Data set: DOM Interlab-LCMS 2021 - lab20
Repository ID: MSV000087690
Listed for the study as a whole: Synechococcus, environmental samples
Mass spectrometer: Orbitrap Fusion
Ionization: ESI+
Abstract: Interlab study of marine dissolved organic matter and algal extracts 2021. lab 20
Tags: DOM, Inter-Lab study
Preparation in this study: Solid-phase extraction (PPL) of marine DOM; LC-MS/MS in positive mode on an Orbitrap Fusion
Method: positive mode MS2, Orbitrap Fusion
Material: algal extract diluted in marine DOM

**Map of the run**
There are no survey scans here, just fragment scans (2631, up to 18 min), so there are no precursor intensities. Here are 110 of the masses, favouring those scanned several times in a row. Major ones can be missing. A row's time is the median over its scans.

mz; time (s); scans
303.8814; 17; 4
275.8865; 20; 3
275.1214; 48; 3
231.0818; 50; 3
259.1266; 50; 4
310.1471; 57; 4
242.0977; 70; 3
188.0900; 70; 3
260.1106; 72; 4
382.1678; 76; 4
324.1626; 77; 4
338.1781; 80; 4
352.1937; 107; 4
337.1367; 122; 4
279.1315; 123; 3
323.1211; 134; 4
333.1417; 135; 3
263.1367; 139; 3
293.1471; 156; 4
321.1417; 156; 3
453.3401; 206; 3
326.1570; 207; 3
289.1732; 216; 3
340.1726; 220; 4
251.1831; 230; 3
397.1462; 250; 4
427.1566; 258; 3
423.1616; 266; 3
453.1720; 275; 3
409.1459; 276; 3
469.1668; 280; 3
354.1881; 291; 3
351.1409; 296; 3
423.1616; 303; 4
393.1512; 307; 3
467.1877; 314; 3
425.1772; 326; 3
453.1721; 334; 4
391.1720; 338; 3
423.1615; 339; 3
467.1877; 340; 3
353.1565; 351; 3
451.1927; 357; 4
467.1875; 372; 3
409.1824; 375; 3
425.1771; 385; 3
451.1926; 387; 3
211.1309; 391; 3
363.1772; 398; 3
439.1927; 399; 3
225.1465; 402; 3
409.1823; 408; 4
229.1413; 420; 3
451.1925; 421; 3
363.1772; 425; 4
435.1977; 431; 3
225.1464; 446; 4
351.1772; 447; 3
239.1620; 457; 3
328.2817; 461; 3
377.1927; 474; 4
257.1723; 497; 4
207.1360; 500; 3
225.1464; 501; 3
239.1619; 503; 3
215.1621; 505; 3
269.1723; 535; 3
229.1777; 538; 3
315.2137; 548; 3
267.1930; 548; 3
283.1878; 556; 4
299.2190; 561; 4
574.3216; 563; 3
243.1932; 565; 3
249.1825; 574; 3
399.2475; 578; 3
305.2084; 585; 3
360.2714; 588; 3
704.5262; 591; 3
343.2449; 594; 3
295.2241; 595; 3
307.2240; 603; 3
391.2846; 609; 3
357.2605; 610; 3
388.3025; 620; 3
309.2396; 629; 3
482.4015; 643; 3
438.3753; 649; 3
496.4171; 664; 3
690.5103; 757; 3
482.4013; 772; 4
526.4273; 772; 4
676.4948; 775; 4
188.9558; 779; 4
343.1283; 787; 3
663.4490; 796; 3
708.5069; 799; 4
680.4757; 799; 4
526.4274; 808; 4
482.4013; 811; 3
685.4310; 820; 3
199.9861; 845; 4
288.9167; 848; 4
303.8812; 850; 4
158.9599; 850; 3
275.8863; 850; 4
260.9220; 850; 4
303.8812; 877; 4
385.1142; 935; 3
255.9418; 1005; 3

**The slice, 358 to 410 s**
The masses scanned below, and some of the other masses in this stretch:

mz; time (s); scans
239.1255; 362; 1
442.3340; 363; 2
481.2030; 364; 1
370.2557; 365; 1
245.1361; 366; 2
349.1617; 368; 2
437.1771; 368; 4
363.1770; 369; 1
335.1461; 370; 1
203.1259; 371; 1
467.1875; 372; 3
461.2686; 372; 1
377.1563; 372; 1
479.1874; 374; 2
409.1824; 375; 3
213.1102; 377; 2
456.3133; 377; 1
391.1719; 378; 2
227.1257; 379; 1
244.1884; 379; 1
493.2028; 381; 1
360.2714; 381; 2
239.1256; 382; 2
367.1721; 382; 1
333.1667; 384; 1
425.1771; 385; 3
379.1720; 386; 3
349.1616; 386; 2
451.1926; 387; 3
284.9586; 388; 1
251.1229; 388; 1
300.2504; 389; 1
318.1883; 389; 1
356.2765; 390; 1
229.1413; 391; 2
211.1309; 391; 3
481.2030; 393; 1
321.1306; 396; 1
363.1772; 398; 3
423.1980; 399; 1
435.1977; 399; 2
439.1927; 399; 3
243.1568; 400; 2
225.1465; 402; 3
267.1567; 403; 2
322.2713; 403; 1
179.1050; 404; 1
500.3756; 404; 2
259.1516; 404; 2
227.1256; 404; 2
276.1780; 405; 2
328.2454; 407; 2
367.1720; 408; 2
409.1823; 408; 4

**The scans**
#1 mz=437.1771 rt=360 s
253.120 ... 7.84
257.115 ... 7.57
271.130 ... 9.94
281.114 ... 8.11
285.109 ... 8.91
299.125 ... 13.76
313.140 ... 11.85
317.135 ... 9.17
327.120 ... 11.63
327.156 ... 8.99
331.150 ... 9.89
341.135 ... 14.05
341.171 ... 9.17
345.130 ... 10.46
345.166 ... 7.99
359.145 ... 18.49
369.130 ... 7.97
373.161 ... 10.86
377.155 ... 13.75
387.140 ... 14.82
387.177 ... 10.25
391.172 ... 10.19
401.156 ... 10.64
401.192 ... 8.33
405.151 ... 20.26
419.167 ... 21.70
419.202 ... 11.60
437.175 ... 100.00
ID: Ion C22H29O9+, likely [M+H]+ of C22H28O9; structure open.
Fragment ions: 253.120 = C17H17O2+; 257.115 = C16H17O3+; 271.130 = C17H19O3+; 285.109 = C17H17O4+; 299.125 = C18H19O4+; 313.140 = C19H21O4+; 317.135 = C18H21O5+; 327.120 = C19H19O5+; 327.156 = C20H23O4+; 331.150 = C19H23O5+; 341.135 = C20H21O5+; 341.171 = C21H25O4+ (CH4O5 lost); 345.130 = C19H21O6+ (C3H8O3 lost); 345.166 = C20H25O5+ (C2H4O4 lost); 359.145 = C20H23O6+ (C2H6O3 lost); 369.130 = C21H21O6+; 373.161 = C21H25O6+ (CH2O2 + H2O lost); 377.155 = C20H25O7+ (C2H4O2 lost); 387.140 = C21H23O7+; 391.172 = C21H27O7+ (CH2O2 lost); 401.156 = C22H25O7+ (2 H2O lost); 405.151 = C21H25O8+ (CH4O lost); 419.167 = C22H27O8+ (H2O lost); 437.175 = C22H29O9+ (precursor)

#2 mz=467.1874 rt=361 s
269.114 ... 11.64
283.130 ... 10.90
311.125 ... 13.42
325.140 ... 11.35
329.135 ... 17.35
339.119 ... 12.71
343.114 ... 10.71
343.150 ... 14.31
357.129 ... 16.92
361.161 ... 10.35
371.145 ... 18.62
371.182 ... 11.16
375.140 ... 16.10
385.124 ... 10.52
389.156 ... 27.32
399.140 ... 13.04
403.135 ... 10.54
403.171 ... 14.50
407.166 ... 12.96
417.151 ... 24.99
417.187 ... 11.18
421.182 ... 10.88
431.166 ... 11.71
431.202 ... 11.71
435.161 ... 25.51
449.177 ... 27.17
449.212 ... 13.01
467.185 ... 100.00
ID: Ion C23H31O10+, likely [M+H]+ of C23H30O10; structure open.
Fragment ions: 269.114 = C17H17O3+; 283.130 = C18H19O3+; 325.140 = C20H21O4+; 329.135 = C19H21O5+; 339.119 = C20H19O5+; 343.150 = C20H23O5+; 357.129 = C20H21O6+; 361.161 = C20H25O6+; 371.145 = C21H23O6+; 371.182 = C22H27O5+ (CH4O5 lost); 375.140 = C20H23O7+ (C3H8O3 lost); 385.124 = C21H21O7+; 389.156 = C21H25O7+ (C2H6O3 lost); 399.140 = C22H23O7+; 403.135 = C21H23O8+; 403.171 = C22H27O7+ (CH2O2 + H2O lost); 407.166 = C21H27O8+ (C2H4O2 lost); 417.151 = C22H25O8+; 421.182 = C22H29O8+ (CH2O2 lost); 431.166 = C23H27O8+ (2 H2O lost); 435.161 = C22H27O9+ (CH4O lost); 449.177 = C23H29O9+ (H2O lost); 467.185 = C23H31O10+ (precursor)

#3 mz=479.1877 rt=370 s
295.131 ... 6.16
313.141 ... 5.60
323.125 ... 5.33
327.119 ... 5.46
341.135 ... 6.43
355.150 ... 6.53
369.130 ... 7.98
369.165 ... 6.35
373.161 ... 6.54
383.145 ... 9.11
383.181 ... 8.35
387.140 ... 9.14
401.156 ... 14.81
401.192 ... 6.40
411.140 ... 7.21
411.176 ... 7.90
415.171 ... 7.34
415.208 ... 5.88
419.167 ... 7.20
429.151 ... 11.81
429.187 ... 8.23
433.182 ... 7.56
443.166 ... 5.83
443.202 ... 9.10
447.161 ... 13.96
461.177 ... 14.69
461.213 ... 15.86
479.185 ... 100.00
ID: Ion C24H31O10+, likely [M+H]+ of C24H30O10; structure open.
Fragment ions: 313.141 = C19H21O4+; 327.119 = C19H19O5+; 341.135 = C20H21O5+; 355.150 = C21H23O5+; 369.130 = C21H21O6+; 369.165 = C22H25O5+; 373.161 = C21H25O6+; 383.145 = C22H23O6+; 383.181 = C23H27O5+ (CH4O5 lost); 387.140 = C21H23O7+ (C3H8O3 lost); 401.156 = C22H25O7+ (C2H6O3 lost); 401.192 = C23H29O6+ (CH2O4 lost); 411.140 = C23H23O7+; 415.171 = C23H27O7+ (CH2O2 + H2O lost); 429.151 = C23H25O8+; 433.182 = C23H29O8+ (CH2O2 lost); 443.166 = C24H27O8+ (2 H2O lost); 447.161 = C23H27O9+ (CH4O lost); 461.177 = C24H29O9+ (H2O lost); 479.185 = C24H31O10+ (precursor)

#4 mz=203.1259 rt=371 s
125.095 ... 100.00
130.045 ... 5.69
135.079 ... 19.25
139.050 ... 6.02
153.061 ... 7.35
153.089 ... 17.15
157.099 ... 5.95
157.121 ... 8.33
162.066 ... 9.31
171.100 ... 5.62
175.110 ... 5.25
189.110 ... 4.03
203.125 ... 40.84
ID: Tentatively COC(=O)CCCCCCCC(=O)O or a related isomer (C10H18O4, [M+H]+).
Structure candidates for C10H18O4 [M+H]+, most likely first: COC(=O)CCCCCCCC(=O)O, p=0.21; Sebacic acid, O=C(O)CCCCCCCCC(=O)O, p=0.09; something else, p=0.70
Fragment ions: 125.095 = C8H13O+ (C2H6O3 lost); 135.079 = C9H11O+; 153.089 = C9H13O2+; 157.121 = C9H17O2+ (CH2O2 lost); 171.100 = C9H15O3+ (CH4O lost); 189.110 = C9H17O4+ (CH2 lost); 203.125 = C10H19O4+ (precursor)

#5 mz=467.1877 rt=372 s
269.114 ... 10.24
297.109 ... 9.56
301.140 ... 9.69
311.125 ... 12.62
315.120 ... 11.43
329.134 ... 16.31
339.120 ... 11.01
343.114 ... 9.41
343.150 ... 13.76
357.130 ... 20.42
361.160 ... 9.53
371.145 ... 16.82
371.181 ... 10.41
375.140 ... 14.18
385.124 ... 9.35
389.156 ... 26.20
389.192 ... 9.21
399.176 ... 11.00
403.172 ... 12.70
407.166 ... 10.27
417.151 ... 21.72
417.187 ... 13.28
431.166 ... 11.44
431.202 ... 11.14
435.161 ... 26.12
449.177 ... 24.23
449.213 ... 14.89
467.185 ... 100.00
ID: Ion C23H31O10+, likely [M+H]+ of C23H30O10; structure open.
Fragment ions: 269.114 = C17H17O3+; 301.140 = C18H21O4+; 315.120 = C18H19O5+; 329.134 = C19H21O5+; 339.120 = C20H19O5+; 343.150 = C20H23O5+; 357.130 = C20H21O6+; 371.145 = C21H23O6+; 371.181 = C22H27O5+ (CH4O5 lost); 375.140 = C20H23O7+ (C3H8O3 lost); 385.124 = C21H21O7+; 389.156 = C21H25O7+ (C2H6O3 lost); 389.192 = C22H29O6+ (CH2O4 lost); 403.172 = C22H27O7+ (CH2O2 + H2O lost); 407.166 = C21H27O8+ (C2H4O2 lost); 417.151 = C22H25O8+; 431.166 = C23H27O8+ (2 H2O lost); 435.161 = C22H27O9+ (CH4O lost); 449.177 = C23H29O9+ (H2O lost); 467.185 = C23H31O10+ (precursor)

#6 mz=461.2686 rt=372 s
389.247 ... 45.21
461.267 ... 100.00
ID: Ion C21H42NaO9+, likely [M+Na]+ of C21H42O9; structure open. This ion alone may not settle the call.
Fragment ions: 389.247 = C18H38NaO7+ (C3H4O2 lost); 461.267 = C21H42NaO9+ (precursor)

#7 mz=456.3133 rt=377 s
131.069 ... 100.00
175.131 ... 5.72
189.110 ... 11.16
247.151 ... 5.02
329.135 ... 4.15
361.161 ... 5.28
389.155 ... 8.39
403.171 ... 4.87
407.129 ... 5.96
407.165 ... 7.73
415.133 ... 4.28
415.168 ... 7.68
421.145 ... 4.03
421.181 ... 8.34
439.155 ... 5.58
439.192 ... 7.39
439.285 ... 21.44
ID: Appears at about the same time as scan 6, and together they fit one molecule, C21H42O9, as [M+Na]+ there and [M+NH4]+ here. The ion is then C21H46NO9+.
Fragment ions: 131.069 = C6H11O3+; 175.131 = C9H19O3+; 189.110 = C9H17O4+; 247.151 = C12H23O5+; 439.285 = C21H43O9+ (NH3 lost)

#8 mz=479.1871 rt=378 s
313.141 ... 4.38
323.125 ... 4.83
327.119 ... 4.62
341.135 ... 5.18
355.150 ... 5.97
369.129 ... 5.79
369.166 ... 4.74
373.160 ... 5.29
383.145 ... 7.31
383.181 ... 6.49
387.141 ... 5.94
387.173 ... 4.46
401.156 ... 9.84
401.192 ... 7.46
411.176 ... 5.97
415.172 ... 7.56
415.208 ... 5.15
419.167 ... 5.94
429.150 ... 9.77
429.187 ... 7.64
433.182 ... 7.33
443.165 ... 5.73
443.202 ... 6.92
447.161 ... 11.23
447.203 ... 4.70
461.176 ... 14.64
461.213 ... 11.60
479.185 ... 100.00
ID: Ion C24H31O10+, likely [M+H]+ of C24H30O10; structure open.
Fragment ions: 313.141 = C19H21O4+; 327.119 = C19H19O5+; 341.135 = C20H21O5+; 355.150 = C21H23O5+; 369.129 = C21H21O6+; 369.166 = C22H25O5+; 373.160 = C21H25O6+; 383.145 = C22H23O6+; 383.181 = C23H27O5+ (CH4O5 lost); 387.141 = C21H23O7+ (C3H8O3 lost); 401.156 = C22H25O7+ (C2H6O3 lost); 401.192 = C23H29O6+ (CH2O4 lost); 415.172 = C23H27O7+ (CH2O2 + H2O lost); 419.167 = C22H27O8+ (C2H4O2 lost); 429.150 = C23H25O8+; 433.182 = C23H29O8+ (CH2O2 lost); 443.165 = C24H27O8+ (2 H2O lost); 447.161 = C23H27O9+ (CH4O lost); 461.176 = C24H29O9+ (H2O lost); 479.185 = C24H31O10+ (precursor)

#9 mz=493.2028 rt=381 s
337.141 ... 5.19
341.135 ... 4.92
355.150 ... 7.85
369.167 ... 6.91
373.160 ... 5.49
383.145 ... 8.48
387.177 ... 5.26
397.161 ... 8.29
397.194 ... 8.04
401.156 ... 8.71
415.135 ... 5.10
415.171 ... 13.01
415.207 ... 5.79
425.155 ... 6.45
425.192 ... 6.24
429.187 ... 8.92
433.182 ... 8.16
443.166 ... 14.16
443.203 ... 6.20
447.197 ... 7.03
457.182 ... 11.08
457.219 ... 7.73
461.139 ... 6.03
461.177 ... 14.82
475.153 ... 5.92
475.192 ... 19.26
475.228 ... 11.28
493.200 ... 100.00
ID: Ion formula probably C25H33O10+.
Fragment ions: 341.135 = C20H21O5+; 355.150 = C21H23O5+; 369.167 = C22H25O5+; 373.160 = C21H25O6+; 383.145 = C22H23O6+; 387.177 = C22H27O6+; 397.161 = C23H25O6+; 401.156 = C22H25O7+ (C3H8O3 lost); 415.135 = C22H23O8+; 415.171 = C23H27O7+ (C2H6O3 lost); 415.207 = C24H31O6+ (CH2O4 lost); 425.155 = C24H25O7+; 429.187 = C24H29O7+ (CH2O2 + H2O lost); 433.182 = C23H29O8+ (C2H4O2 lost); 443.166 = C24H27O8+; 447.197 = C24H31O8+ (CH2O2 lost); 457.182 = C25H29O8+ (2 H2O lost); 475.192 = C25H31O9+ (H2O lost); 493.200 = C25H33O10+ (precursor)

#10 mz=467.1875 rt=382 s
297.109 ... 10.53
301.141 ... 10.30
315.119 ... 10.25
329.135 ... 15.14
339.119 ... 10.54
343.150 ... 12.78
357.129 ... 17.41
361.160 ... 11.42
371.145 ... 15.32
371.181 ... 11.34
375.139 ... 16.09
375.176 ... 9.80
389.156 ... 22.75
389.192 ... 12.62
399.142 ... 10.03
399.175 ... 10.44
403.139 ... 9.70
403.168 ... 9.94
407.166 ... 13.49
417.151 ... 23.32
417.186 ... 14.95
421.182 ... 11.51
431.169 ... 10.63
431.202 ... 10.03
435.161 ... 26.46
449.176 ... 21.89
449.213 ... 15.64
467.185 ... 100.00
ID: Ion C23H31O10+, likely [M+H]+ of C23H30O10; structure open.
Fragment ions: 301.141 = C18H21O4+; 315.119 = C18H19O5+; 329.135 = C19H21O5+; 339.119 = C20H19O5+; 343.150 = C20H23O5+; 357.129 = C20H21O6+; 361.160 = C20H25O6+; 371.145 = C21H23O6+; 371.181 = C22H27O5+ (CH4O5 lost); 375.176 = C21H27O6+ (C2H4O4 lost); 389.156 = C21H25O7+ (C2H6O3 lost); 389.192 = C22H29O6+ (CH2O4 lost); 407.166 = C21H27O8+ (C2H4O2 lost); 417.151 = C22H25O8+; 421.182 = C22H29O8+ (CH2O2 lost); 435.161 = C22H27O9+ (CH4O lost); 449.176 = C23H29O9+ (H2O lost); 467.185 = C23H31O10+ (precursor)

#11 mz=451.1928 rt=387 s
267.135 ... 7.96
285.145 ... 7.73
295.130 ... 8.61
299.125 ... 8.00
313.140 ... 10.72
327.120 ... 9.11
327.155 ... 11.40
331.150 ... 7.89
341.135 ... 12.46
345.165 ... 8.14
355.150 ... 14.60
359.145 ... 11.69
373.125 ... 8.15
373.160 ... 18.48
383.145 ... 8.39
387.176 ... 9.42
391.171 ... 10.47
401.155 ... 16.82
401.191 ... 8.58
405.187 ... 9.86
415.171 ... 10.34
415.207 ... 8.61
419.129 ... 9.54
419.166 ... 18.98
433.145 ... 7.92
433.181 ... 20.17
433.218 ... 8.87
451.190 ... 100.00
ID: Ion C23H31O9+, likely [M+H]+ of C23H30O9; structure open.
Fragment ions: 267.135 = C18H19O2+; 285.145 = C18H21O3+; 299.125 = C18H19O4+; 313.140 = C19H21O4+; 327.155 = C20H23O4+; 331.150 = C19H23O5+; 341.135 = C20H21O5+; 355.150 = C21H23O5+; 359.145 = C20H23O6+ (C3H8O3 lost); 373.125 = C20H21O7+; 373.160 = C21H25O6+ (C2H6O3 lost); 383.145 = C22H23O6+; 387.176 = C22H27O6+ (CH2O2 + H2O lost); 391.171 = C21H27O7+ (C2H4O2 lost); 401.155 = C22H25O7+; 405.187 = C22H29O7+ (CH2O2 lost); 415.171 = C23H27O7+ (2 H2O lost); 419.166 = C22H27O8+ (CH4O lost); 433.181 = C23H29O8+ (H2O lost); 451.190 = C23H31O9+ (precursor)

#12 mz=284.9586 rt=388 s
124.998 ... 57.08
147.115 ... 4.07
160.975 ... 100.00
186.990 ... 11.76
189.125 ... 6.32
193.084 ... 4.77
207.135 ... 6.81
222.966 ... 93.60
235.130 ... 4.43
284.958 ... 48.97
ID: Likely Tris(2-chloroethyl) phosphate, O=P(OCCCl)(OCCCl)OCCCl (C6H12Cl3O4P, [M+H]+).
Structure candidates for C6H12Cl3O4P [M+H]+, most likely first: Tris(2-chloroethyl) phosphate, O=P(OCCCl)(OCCCl)OCCCl, p=0.81; something else, p=0.19

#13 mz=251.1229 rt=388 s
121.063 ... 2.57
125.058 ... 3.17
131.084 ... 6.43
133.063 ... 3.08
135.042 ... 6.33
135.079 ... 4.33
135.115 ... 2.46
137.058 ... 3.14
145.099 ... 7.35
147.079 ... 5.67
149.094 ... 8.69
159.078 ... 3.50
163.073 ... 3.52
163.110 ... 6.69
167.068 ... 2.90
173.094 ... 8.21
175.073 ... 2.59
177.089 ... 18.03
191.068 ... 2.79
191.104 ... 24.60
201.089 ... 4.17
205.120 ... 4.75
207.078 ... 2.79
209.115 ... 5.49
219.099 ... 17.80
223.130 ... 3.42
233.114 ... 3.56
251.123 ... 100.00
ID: Ion C12H20NaO4+, likely [M+Na]+ of C12H20O4; structure open.
Fragment ions: 121.063 = C8H9O+; 125.058 = C7H9O2+; 131.084 = C10H11+; 133.063 = C9H9O+; 135.042 = C8H7O2+; 135.079 = C9H11O+; 135.115 = C10H15+; 137.058 = C8H9O2+; 145.099 = C11H13+; 147.079 = C10H11O+; 149.094 = C10H13O+; 159.078 = C11H11O+; 163.073 = C10H11O2+; 163.110 = C11H15O+; 167.068 = C9H11O3+; 173.094 = C12H13O+; 177.089 = C11H13O2+; 191.104 = C12H15O2+; 209.115 = C12H17O3+; 251.123 = C12H20NaO4+ (precursor)

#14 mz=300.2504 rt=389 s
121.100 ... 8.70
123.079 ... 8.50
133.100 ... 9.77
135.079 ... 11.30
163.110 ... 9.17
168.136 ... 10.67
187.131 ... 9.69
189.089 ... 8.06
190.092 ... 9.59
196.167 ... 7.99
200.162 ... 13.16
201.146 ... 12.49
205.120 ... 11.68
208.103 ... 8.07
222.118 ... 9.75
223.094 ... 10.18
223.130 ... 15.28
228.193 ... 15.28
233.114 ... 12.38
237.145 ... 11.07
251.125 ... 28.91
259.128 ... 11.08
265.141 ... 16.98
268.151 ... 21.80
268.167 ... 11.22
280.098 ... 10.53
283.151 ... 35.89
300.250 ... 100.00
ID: Ion formula probably C17H34NO3+. A better scan would help confirm this.

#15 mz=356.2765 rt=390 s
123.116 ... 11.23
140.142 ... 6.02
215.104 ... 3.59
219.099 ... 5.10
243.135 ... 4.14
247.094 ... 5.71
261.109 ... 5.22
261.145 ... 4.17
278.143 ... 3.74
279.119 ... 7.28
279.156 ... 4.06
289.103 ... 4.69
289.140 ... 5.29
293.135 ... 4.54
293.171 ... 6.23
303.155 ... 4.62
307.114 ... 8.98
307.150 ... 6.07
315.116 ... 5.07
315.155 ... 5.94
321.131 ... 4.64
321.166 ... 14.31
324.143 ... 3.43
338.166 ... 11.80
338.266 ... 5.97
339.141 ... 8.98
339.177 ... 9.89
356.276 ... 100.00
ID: Ion formula probably C20H38NO4+. This spectrum alone may not be enough to confirm it.

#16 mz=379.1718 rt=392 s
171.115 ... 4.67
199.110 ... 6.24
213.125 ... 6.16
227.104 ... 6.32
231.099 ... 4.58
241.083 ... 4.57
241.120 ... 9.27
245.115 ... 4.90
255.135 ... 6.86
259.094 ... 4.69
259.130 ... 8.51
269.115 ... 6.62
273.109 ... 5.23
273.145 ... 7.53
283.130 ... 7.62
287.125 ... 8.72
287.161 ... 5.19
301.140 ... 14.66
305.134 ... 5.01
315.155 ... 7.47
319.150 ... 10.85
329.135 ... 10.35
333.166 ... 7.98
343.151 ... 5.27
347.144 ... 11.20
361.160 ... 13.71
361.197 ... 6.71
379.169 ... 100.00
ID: Ion C20H27O7+, likely [M+H]+ of C20H26O7; structure open.
Fragment ions: 171.115 = C13H15+; 199.110 = C14H15O+; 213.125 = C15H17O+; 227.104 = C15H15O2+; 231.099 = C14H15O3+; 241.120 = C16H17O2+; 245.115 = C15H17O3+; 255.135 = C17H19O2+; 259.094 = C15H15O4+; 259.130 = C16H19O3+; 269.115 = C17H17O3+; 273.109 = C16H17O4+; 273.145 = C17H21O3+; 283.130 = C18H19O3+; 287.125 = C17H19O4+ (C3H8O3 lost); 287.161 = C18H23O3+ (C2H4O4 lost); 301.140 = C18H21O4+ (C2H6O3 lost); 305.134 = C17H21O5+ (C3H6O2 lost); 315.155 = C19H23O4+ (CH2O2 + H2O lost); 319.150 = C18H23O5+ (C2H4O2 lost); 329.135 = C19H21O5+; 333.166 = C19H25O5+ (CH2O2 lost); 343.151 = C20H23O5+ (2 H2O lost); 361.160 = C20H25O6+ (H2O lost); 379.169 = C20H27O7+ (precursor)

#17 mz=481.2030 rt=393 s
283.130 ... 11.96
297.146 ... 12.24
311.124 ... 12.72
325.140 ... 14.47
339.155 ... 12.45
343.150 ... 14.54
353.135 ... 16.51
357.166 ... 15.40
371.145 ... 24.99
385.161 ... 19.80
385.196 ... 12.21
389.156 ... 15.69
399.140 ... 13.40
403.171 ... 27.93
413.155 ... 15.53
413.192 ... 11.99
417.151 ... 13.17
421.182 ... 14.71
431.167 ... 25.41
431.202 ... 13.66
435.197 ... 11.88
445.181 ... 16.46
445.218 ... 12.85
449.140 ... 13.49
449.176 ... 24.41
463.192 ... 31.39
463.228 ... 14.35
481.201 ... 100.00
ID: Ion C24H33O10+, likely [M+H]+ of C24H32O10; structure open.
Fragment ions: 283.130 = C18H19O3+; 297.146 = C19H21O3+; 339.155 = C21H23O4+; 343.150 = C20H23O5+; 353.135 = C21H21O5+; 357.166 = C21H25O5+; 371.145 = C21H23O6+; 385.161 = C22H25O6+; 385.196 = C23H29O5+ (CH4O5 lost); 389.156 = C21H25O7+ (C3H8O3 lost); 399.140 = C22H23O7+; 403.171 = C22H27O7+ (C2H6O3 lost); 413.155 = C23H25O7+; 417.151 = C22H25O8+; 421.182 = C22H29O8+ (C2H4O2 lost); 431.167 = C23H27O8+; 435.197 = C23H31O8+ (CH2O2 lost); 445.181 = C24H29O8+ (2 H2O lost); 449.176 = C23H29O9+ (CH4O lost); 463.192 = C24H31O9+ (H2O lost); 481.201 = C24H33O10+ (precursor)

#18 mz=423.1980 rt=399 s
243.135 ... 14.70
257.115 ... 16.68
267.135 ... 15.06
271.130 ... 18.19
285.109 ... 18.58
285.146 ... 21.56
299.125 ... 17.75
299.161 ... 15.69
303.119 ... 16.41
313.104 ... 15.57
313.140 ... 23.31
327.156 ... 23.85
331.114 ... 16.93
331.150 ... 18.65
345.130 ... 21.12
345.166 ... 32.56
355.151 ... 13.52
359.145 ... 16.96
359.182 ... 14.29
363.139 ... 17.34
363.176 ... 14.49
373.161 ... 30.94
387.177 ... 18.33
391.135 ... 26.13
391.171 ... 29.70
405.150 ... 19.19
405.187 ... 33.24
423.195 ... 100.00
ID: Ion formula probably C22H31O8+.
Fragment ions: 243.135 = C16H19O2+; 257.115 = C16H17O3+; 271.130 = C17H19O3+; 285.146 = C18H21O3+; 299.161 = C19H23O3+; 303.119 = C17H19O5+; 313.140 = C19H21O4+; 327.156 = C20H23O4+; 331.150 = C19H23O5+ (C3H8O3 lost); 345.130 = C19H21O6+; 345.166 = C20H25O5+ (C2H6O3 lost); 355.151 = C21H23O5+; 359.145 = C20H23O6+; 359.182 = C21H27O5+ (CH2O2 + H2O lost); 363.139 = C19H23O7+ (C3H8O lost); 363.176 = C20H27O6+ (C2H4O2 lost); 373.161 = C21H25O6+; 387.177 = C22H27O6+ (2 H2O lost); 391.171 = C21H27O7+ (CH4O lost); 405.187 = C22H29O7+ (H2O lost); 423.195 = C22H31O8+ (precursor)

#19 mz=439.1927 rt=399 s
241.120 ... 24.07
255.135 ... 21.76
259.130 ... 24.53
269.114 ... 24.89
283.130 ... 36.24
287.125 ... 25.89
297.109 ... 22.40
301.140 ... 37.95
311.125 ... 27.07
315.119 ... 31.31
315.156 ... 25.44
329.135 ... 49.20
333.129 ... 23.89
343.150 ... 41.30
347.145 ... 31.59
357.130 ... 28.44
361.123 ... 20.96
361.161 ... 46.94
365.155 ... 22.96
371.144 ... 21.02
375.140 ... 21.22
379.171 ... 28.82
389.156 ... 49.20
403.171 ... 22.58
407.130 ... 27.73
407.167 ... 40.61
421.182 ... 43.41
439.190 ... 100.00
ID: Ion C22H31O9+, likely [M+H]+ of C22H30O9; structure open.
Fragment ions: 241.120 = C16H17O2+; 255.135 = C17H19O2+; 259.130 = C16H19O3+; 287.125 = C17H19O4+; 301.140 = C18H21O4+; 311.125 = C19H19O4+; 315.156 = C19H23O4+; 329.135 = C19H21O5+; 333.129 = C18H21O6+; 343.150 = C20H23O5+; 347.145 = C19H23O6+ (C3H8O3 lost); 357.130 = C20H21O6+; 361.161 = C20H25O6+ (C2H6O3 lost); 365.155 = C19H25O7+ (C3H6O2 lost); 371.144 = C21H23O6+; 375.140 = C20H23O7+; 379.171 = C20H27O7+ (C2H4O2 lost); 389.156 = C21H25O7+; 403.171 = C22H27O7+ (2 H2O lost); 407.167 = C21H27O8+ (CH4O lost); 421.182 = C22H29O8+ (H2O lost); 439.190 = C22H31O9+ (precursor)

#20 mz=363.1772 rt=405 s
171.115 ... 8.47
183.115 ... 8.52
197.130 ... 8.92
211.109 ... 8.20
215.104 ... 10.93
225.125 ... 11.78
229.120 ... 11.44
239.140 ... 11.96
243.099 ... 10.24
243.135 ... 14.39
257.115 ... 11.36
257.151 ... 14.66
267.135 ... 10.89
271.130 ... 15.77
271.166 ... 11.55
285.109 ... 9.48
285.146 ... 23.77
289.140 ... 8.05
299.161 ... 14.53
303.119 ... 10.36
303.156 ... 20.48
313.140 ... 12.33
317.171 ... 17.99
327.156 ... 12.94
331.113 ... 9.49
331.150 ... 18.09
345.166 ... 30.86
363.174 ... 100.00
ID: Composition C20H27O6+; not identified further.
Fragment ions: 171.115 = C13H15+; 183.115 = C14H15+; 197.130 = C15H17+; 211.109 = C15H15O+; 215.104 = C14H15O2+; 225.125 = C16H17O+; 229.120 = C15H17O2+; 239.140 = C17H19O+; 243.099 = C15H15O3+; 243.135 = C16H19O2+; 257.115 = C16H17O3+; 257.151 = C17H21O2+; 267.135 = C18H19O2+; 271.130 = C17H19O3+ (C3H8O3 lost); 271.166 = C18H23O2+ (C2H4O4 lost); 285.109 = C17H17O4+; 285.146 = C18H21O3+ (C2H6O3 lost); 289.140 = C17H21O4+ (C3H6O2 lost); 299.161 = C19H23O3+ (CH2O2 + H2O lost); 303.119 = C17H19O5+ (C3H8O lost); 303.156 = C18H23O4+ (C2H4O2 lost); 313.140 = C19H21O4+; 317.171 = C19H25O4+ (CH2O2 lost); 327.156 = C20H23O4+ (2 H2O lost); 331.150 = C19H23O5+ (CH4O lost); 345.166 = C20H25O5+ (H2O lost); 363.174 = C20H27O6+ (precursor)

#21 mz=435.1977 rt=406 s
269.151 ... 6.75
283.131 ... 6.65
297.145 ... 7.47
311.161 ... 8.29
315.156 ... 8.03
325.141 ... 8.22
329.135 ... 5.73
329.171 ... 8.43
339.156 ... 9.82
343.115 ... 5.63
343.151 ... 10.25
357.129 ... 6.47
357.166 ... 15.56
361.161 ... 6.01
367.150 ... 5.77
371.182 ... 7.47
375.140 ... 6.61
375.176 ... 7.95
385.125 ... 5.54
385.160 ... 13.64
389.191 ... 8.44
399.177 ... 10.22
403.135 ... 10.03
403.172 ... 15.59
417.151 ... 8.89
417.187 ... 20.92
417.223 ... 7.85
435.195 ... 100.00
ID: Ion C23H31O8+, likely [M+H]+ of C23H30O8; structure open.
Fragment ions: 269.151 = C18H21O2+; 283.131 = C18H19O3+; 297.145 = C19H21O3+; 311.161 = C20H23O3+; 315.156 = C19H23O4+; 325.141 = C20H21O4+; 329.135 = C19H21O5+; 329.171 = C20H25O4+; 339.156 = C21H23O4+; 343.151 = C20H23O5+ (C3H8O3 lost); 357.129 = C20H21O6+; 357.166 = C21H25O5+ (C2H6O3 lost); 361.161 = C20H25O6+ (C3H6O2 lost); 367.150 = C22H23O5+; 371.182 = C22H27O5+ (CH2O2 + H2O lost); 375.140 = C20H23O7+ (C3H8O lost); 375.176 = C21H27O6+ (C2H4O2 lost); 385.160 = C22H25O6+; 389.191 = C22H29O6+ (CH2O2 lost); 399.177 = C23H27O6+ (2 H2O lost); 403.172 = C22H27O7+ (CH4O lost); 417.187 = C23H29O7+ (H2O lost); 435.195 = C23H31O8+ (precursor)

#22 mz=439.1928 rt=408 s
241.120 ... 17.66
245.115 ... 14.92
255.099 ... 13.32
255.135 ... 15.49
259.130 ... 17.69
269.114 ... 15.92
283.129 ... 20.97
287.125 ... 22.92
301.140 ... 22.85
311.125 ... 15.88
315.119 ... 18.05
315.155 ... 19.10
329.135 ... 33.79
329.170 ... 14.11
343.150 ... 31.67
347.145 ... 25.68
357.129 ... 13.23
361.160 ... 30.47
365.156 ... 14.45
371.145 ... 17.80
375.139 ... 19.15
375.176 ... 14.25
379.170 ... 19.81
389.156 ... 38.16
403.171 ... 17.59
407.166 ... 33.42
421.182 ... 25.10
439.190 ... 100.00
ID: Ion C22H31O9+, likely [M+H]+ of C22H30O9; structure open.
Fragment ions: 241.120 = C16H17O2+; 245.115 = C15H17O3+; 255.135 = C17H19O2+; 259.130 = C16H19O3+; 287.125 = C17H19O4+; 301.140 = C18H21O4+; 311.125 = C19H19O4+; 315.155 = C19H23O4+; 329.135 = C19H21O5+; 343.150 = C20H23O5+; 347.145 = C19H23O6+ (C3H8O3 lost); 357.129 = C20H21O6+; 361.160 = C20H25O6+ (C2H6O3 lost); 365.156 = C19H25O7+ (C3H6O2 lost); 371.145 = C21H23O6+; 375.176 = C21H27O6+ (CH2O2 + H2O lost); 379.170 = C20H27O7+ (C2H4O2 lost); 389.156 = C21H25O7+; 403.171 = C22H27O7+ (2 H2O lost); 407.166 = C21H27O8+ (CH4O lost); 421.182 = C22H29O8+ (H2O lost); 439.190 = C22H31O9+ (precursor)

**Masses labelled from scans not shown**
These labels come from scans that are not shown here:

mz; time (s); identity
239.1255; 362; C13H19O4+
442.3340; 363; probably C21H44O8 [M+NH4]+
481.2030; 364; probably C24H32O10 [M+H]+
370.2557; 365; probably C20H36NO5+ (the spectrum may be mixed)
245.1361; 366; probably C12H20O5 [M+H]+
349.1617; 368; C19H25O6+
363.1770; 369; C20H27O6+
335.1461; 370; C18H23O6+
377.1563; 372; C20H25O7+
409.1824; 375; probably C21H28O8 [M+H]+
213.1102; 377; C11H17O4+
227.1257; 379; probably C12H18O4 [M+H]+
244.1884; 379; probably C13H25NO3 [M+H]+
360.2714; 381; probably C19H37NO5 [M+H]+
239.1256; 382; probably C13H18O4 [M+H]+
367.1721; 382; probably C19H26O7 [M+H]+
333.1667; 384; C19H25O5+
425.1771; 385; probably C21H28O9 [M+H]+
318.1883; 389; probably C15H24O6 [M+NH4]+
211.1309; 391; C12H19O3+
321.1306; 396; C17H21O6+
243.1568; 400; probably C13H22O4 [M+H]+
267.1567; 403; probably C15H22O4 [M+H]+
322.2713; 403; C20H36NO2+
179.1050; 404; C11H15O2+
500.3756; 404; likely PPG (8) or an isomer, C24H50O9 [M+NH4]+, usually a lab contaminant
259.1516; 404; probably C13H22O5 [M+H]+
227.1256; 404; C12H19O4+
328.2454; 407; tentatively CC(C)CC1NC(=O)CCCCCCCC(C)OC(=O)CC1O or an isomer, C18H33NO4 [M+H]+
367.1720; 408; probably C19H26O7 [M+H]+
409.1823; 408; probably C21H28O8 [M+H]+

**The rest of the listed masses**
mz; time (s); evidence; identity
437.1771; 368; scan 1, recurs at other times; probably C22H28O9 [M+H]+ (perhaps background, or a peak's tail)
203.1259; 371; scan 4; tentatively COC(=O)CCCCCCCC(=O)O or an isomer, C10H18O4 [M+H]+
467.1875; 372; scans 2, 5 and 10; probably C23H30O10 [M+H]+
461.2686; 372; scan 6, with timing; probably [M+Na]+ of the molecule that gives 456.3133 (C21H42O9)
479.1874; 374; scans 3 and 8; probably C24H30O10 [M+H]+
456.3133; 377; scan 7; probably C21H42O9 [M+NH4]+
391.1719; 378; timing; probably [M+H-H2O]+ of the molecule that gives 409.1824 (C21H28O8)
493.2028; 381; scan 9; tentatively C25H33O10+
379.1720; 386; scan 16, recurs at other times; probably C20H26O7 [M+H]+ (perhaps background, or a peak's tail)
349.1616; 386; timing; probably [M+H-H2O]+ of the molecule that gives 367.1721 (C19H26O7)
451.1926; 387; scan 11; probably C23H30O9 [M+H]+
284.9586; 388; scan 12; likely Tris(2-chloroethyl) phosphate, C6H12Cl3O4P [M+H]+, usually a lab contaminant
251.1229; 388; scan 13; probably C12H20O4 [M+Na]+
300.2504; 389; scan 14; tentatively C17H34NO3+
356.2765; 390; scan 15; tentatively C20H38NO4+
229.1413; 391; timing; probably [M+H]+ of the molecule that gives 251.1229 (C12H20O4)
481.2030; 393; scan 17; probably C24H32O10 [M+H]+
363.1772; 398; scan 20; C20H27O6+
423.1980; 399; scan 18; tentatively C22H31O8+
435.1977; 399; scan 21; probably C23H30O8 [M+H]+
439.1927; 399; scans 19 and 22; probably C22H30O9 [M+H]+
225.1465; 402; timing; probably [M+H-H2O]+ of the molecule that gives 243.1568 (C13H22O4)
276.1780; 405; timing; probably [M+NH4]+ of the molecule that gives 259.1516 (C13H22O5)

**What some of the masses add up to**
- At 375 s, 2 masses probably come from one molecule, C21H28O8: 409.1824 [M+H]+ and 391.1719 [M+H-H2O]+.
- At 377 s, 2 masses probably come from one molecule, C21H42O9: 456.3133 [M+NH4]+ and 461.2686 [M+Na]+.
- At 382 s, 2 masses probably come from one molecule, C19H26O7: 367.1721 [M+H]+ and 349.1616 [M+H-H2O]+.
- At 388 s, 2 masses probably come from one molecule, C12H20O4: 251.1229 [M+Na]+ and 229.1413 [M+H]+.
- At 400 s, 2 masses probably come from one molecule, C13H22O4: 243.1568 [M+H]+ and 225.1465 [M+H-H2O]+.
- At 404 s, 2 masses probably come from one molecule, C13H22O5: 259.1516 [M+H]+ and 276.1780 [M+NH4]+.